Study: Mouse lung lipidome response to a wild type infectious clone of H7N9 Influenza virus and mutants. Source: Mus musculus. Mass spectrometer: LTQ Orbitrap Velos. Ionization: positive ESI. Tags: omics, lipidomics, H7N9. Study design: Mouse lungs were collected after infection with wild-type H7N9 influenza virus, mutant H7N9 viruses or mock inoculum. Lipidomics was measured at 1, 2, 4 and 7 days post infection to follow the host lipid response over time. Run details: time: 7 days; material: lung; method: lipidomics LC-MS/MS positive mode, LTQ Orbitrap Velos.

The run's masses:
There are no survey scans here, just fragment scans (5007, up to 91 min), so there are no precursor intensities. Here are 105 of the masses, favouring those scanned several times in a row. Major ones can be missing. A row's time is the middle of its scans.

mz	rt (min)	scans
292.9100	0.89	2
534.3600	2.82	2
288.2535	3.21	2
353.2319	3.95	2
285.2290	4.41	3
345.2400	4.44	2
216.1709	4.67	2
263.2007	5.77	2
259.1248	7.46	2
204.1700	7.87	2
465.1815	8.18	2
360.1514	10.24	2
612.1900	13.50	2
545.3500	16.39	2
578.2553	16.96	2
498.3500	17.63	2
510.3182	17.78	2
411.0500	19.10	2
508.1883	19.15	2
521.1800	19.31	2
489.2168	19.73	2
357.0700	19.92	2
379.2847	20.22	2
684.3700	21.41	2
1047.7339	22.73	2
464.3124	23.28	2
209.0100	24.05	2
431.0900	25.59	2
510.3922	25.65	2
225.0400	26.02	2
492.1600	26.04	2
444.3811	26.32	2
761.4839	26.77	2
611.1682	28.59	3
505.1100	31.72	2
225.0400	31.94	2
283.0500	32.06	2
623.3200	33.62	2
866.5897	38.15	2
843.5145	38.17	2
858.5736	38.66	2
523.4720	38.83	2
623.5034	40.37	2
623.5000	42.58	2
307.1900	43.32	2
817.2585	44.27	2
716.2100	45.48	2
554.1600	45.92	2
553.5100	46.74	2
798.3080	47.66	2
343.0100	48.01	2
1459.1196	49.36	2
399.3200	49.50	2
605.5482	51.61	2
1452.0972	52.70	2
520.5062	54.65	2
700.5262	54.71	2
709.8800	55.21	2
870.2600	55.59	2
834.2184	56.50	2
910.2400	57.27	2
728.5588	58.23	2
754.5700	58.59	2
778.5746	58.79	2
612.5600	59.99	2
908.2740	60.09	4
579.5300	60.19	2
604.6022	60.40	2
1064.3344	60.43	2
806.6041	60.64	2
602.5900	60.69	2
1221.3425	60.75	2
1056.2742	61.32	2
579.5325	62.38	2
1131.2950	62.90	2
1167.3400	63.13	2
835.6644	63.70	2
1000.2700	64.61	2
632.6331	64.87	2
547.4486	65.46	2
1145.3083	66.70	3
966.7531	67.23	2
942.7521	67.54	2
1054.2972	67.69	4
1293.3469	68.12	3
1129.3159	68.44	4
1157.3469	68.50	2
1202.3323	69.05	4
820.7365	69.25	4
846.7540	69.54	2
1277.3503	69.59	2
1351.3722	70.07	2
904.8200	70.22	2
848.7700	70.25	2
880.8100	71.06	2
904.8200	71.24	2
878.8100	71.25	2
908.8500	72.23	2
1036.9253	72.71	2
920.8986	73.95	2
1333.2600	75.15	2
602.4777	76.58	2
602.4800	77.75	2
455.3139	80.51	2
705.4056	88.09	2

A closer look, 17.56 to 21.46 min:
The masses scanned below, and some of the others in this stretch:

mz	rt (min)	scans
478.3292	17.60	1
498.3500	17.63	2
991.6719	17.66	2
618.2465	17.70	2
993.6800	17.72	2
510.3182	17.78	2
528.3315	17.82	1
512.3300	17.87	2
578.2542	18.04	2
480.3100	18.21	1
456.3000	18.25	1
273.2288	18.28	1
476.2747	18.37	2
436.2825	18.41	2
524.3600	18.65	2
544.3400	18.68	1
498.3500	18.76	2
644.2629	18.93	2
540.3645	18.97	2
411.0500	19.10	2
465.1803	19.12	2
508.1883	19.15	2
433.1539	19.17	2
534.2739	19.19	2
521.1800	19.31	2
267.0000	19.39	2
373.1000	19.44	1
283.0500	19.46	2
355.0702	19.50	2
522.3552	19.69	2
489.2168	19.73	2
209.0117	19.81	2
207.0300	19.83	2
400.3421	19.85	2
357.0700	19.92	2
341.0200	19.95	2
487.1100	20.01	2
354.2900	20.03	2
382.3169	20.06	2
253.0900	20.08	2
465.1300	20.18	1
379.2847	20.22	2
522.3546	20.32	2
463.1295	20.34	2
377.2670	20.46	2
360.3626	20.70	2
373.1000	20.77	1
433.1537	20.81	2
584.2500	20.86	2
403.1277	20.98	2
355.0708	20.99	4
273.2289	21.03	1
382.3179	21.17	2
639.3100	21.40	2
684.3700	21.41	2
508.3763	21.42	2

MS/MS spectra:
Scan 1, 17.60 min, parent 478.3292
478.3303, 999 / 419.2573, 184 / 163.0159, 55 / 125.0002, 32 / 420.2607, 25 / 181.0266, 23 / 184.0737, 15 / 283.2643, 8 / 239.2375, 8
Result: The ion is C24H49NO6P+. Likely class: Glycerophospholipids.
Annotated peaks: 478.3303: C24H49NO6P+ (precursor); 419.2573: C21H40O6P+ (C3H9N lost); 283.2643: C18H35O2+; 239.2375: C16H31O+; 184.0737: C5H15NO4P+; 181.0266: C5H10O5P+; 163.0159: C5H8O4P+; 125.0002: C2H6O4P+

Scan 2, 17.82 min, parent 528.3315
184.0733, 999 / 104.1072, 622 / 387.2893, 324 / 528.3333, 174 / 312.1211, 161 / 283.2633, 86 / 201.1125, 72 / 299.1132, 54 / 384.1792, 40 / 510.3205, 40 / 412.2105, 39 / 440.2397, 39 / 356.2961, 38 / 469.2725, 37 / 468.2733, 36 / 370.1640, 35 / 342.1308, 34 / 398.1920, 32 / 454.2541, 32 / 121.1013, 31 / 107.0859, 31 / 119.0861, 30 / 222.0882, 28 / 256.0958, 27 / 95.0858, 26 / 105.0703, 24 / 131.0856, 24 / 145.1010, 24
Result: Fragments with one fitting formula: 104.1072 C5H14NO+. Often a marker: 104.1072 (choline); isomers are possible. Ranked ion formulas (unconfirmed): C24H51NO9P+, score 0.48.

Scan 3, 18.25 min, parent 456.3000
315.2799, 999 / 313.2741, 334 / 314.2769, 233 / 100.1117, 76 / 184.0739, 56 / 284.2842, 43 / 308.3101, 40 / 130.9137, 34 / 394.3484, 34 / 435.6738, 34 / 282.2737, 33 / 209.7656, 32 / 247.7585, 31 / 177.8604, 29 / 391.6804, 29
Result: Losses from the precursor: C2H8NO4P to 315.2799. Fragments with one fitting formula: 100.1117 C6H14N+.

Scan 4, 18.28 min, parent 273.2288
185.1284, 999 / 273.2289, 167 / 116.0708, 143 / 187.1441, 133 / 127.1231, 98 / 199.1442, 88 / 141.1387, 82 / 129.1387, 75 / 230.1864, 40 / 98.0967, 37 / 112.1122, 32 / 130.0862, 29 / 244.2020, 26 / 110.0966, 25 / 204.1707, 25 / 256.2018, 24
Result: C13H29N4O2+; most likely C13H28N4O2 as [M+H]+. No structure assigned.
Annotated peaks: 273.2289: C13H29N4O2+ (precursor); 230.1864: C11H24N3O2+ (C2H5N lost); 199.1442: C10H19N2O2+ (C3H10N2 lost); 187.1441: C9H19N2O2+ (C4H10N2 lost); 185.1284: C9H17N2O2+ (C4H12N2 lost); 141.1387: C8H17N2+; 129.1387: C7H17N2+; 127.1231: C7H15N2+; 116.0708: C5H10NO2+

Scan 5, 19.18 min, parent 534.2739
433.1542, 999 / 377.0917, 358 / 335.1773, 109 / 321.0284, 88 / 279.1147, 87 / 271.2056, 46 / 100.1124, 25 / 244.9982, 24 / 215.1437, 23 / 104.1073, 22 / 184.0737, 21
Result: Ranked ion formulas (unconfirmed): C25H44NO9S+, score 0.10.

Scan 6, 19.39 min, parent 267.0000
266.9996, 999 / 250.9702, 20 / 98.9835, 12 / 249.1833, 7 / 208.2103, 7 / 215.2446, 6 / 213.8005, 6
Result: Reads as inorganic or metal-containing ion.

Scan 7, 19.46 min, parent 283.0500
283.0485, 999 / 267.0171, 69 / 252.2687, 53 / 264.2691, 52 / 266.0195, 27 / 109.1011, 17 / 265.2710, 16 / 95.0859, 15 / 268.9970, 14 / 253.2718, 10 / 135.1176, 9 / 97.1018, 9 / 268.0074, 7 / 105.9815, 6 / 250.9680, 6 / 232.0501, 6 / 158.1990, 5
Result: Fragments with one fitting formula: 97.1018 C7H13+, 95.0859 C7H11+.

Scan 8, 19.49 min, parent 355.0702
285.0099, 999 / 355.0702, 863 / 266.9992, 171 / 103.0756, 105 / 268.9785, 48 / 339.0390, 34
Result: Reads as siloxane background ion.

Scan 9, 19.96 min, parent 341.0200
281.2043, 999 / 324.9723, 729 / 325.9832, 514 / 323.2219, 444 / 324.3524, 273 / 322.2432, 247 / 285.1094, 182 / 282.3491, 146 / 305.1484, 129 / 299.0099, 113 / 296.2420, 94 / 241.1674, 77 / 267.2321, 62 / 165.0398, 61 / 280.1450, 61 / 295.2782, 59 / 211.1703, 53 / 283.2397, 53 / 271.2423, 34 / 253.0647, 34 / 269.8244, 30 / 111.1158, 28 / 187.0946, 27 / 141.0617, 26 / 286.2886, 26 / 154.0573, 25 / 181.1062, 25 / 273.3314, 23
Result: Reads as inorganic or metal-containing ion. A better scan would help confirm this.

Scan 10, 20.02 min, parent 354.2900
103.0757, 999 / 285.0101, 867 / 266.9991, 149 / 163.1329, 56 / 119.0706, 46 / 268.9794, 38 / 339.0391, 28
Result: Reads as siloxane background ion.

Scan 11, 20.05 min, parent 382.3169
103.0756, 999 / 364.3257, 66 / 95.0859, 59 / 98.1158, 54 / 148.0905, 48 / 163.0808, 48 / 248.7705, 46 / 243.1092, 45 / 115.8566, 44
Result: Fragments with one fitting formula: 103.0756 C5H11O2+, 95.0859 C7H11+.

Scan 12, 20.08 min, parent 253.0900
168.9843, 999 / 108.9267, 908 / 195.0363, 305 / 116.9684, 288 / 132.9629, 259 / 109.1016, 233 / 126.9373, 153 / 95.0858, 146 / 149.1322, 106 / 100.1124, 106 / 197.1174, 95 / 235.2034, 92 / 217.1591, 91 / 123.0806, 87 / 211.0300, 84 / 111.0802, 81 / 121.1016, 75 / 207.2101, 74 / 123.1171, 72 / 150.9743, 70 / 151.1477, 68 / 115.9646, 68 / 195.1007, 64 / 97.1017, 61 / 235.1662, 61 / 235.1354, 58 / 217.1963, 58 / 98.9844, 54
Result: Fragments with one fitting formula: 149.1322 C11H17+, 123.1171 C9H15+, 123.0806 C8H11O+, 121.1016 C9H13+, 109.1016 C8H13+, 97.1017 C7H13+, 95.0858 C7H11+.

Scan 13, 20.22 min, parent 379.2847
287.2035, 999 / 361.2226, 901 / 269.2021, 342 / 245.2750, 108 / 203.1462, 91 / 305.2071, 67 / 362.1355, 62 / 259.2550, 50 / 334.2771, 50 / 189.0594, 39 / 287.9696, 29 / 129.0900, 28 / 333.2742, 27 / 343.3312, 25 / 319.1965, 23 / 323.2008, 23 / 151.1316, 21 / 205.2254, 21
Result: The ion is C23H39O4+. A better scan would help confirm this. Some main peaks are unassigned, so the spectrum may be mixed.

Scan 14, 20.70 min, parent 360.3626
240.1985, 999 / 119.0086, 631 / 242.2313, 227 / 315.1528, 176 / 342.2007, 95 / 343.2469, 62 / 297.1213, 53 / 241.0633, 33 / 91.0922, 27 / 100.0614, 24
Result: The ion is C25H46N+. A better scan would help confirm this. Some main peaks are unassigned, so the spectrum may be mixed.

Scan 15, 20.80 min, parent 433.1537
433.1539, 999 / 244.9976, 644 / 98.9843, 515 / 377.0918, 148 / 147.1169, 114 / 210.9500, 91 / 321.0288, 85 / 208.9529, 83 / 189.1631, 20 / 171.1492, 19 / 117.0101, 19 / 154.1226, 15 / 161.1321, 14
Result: Losses from the precursor: C4H8 to 377.0918. Fragments with one fitting formula: 147.1169 C11H15+.

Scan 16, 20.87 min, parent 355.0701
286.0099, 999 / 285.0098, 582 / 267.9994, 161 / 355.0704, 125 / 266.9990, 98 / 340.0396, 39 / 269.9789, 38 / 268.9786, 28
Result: Reads as siloxane background ion. A better scan would help confirm this.

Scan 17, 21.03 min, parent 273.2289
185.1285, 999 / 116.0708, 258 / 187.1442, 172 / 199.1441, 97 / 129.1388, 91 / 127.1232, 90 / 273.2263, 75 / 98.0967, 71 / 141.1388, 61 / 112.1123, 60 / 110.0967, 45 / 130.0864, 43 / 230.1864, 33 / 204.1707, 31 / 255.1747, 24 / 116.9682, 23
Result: C13H29N4O2+; most likely C13H28N4O2 as [M+H]+. No structure assigned.
Annotated peaks: 273.2263: C13H29N4O2+ (precursor); 199.1441: C10H19N2O2+ (C3H10N2 lost); 187.1442: C9H19N2O2+ (C4H10N2 lost); 185.1285: C9H17N2O2+ (C4H12N2 lost); 141.1388: C8H17N2+; 130.0864: C6H12NO2+; 129.1388: C7H17N2+; 127.1232: C7H15N2+; 116.0708: C5H10NO2+; 112.1123: C7H14N+; 110.0967: C7H12N+; 98.0967: C6H12N+

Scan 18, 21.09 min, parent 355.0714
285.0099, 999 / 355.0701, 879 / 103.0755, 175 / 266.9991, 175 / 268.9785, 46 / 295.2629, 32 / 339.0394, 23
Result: Reads as siloxane background ion.

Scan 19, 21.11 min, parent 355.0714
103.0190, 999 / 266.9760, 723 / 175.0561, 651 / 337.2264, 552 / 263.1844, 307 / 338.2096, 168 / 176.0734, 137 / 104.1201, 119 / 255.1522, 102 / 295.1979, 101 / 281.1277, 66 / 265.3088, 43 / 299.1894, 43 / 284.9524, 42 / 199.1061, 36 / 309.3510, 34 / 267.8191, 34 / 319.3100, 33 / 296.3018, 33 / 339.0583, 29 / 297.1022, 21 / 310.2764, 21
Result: Reads as siloxane background ion. A better scan would help confirm this.

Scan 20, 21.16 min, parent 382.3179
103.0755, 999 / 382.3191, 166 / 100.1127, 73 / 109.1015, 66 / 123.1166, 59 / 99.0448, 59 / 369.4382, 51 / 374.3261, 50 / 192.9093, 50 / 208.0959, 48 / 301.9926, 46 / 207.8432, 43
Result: Fragments with one fitting formula: 123.1166 C9H15+, 109.1015 C8H13+, 103.0755 C5H11O2+, 100.1127 C6H14N+, 99.0448 C5H7O2+.

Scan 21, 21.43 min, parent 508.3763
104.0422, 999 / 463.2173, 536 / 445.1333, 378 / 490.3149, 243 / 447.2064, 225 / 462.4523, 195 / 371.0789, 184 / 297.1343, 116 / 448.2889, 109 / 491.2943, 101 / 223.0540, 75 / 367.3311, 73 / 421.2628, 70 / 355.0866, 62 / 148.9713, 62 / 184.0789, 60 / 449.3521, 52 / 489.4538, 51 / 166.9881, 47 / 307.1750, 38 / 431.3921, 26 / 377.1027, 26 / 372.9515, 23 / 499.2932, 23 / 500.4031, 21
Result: Tentative composition C26H55NO6P+. Some main peaks are unassigned, so the spectrum may be mixed.

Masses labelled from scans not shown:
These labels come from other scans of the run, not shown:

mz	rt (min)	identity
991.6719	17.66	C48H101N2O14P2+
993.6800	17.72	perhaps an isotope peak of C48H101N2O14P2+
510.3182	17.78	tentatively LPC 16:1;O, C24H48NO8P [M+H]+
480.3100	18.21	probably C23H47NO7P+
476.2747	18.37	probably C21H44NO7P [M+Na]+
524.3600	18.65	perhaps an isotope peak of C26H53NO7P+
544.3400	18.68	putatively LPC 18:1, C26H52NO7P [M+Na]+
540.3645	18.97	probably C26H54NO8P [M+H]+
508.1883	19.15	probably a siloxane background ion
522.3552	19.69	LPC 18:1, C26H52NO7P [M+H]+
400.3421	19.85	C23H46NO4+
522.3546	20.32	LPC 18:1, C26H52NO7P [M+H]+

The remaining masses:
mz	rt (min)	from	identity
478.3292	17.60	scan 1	C24H49NO6P+
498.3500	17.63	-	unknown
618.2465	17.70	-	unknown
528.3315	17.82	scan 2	unknown
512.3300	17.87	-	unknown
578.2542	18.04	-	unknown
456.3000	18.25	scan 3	unknown
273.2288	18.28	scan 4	probably C13H28N4O2 [M+H]+
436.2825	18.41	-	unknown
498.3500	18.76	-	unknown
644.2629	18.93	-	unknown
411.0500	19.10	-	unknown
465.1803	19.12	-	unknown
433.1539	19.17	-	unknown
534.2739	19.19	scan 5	unknown
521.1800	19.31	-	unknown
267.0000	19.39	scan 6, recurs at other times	probably an inorganic or metal-containing ion (perhaps background, or a peak's tail)
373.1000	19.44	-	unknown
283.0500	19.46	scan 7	unknown
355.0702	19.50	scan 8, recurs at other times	probably a siloxane background ion (perhaps background, or a peak's tail)
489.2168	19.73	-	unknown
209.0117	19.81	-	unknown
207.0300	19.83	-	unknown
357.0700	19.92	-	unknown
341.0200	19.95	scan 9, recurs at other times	probably an inorganic or metal-containing ion (perhaps background, or a peak's tail)
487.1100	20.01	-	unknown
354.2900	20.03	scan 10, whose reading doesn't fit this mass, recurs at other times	unknown (perhaps background, or a peak's tail)
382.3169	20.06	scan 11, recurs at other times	unknown (perhaps background, or a peak's tail)
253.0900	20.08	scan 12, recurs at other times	unknown (perhaps background, or a peak's tail)
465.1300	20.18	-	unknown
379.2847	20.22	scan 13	probably C23H39O4+ (the spectrum may be mixed)
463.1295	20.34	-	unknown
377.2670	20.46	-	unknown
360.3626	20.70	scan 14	probably C25H46N+ (the spectrum may be mixed)
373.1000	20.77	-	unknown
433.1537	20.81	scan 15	unknown
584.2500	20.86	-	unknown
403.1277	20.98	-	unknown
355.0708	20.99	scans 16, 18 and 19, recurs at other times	probably a siloxane background ion (perhaps background, or a peak's tail)
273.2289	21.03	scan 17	probably C13H28N4O2 [M+H]+
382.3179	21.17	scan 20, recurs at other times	unknown (perhaps background, or a peak's tail)
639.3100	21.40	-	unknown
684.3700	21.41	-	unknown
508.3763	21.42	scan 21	tentatively C26H55NO6P+ (the spectrum may be mixed)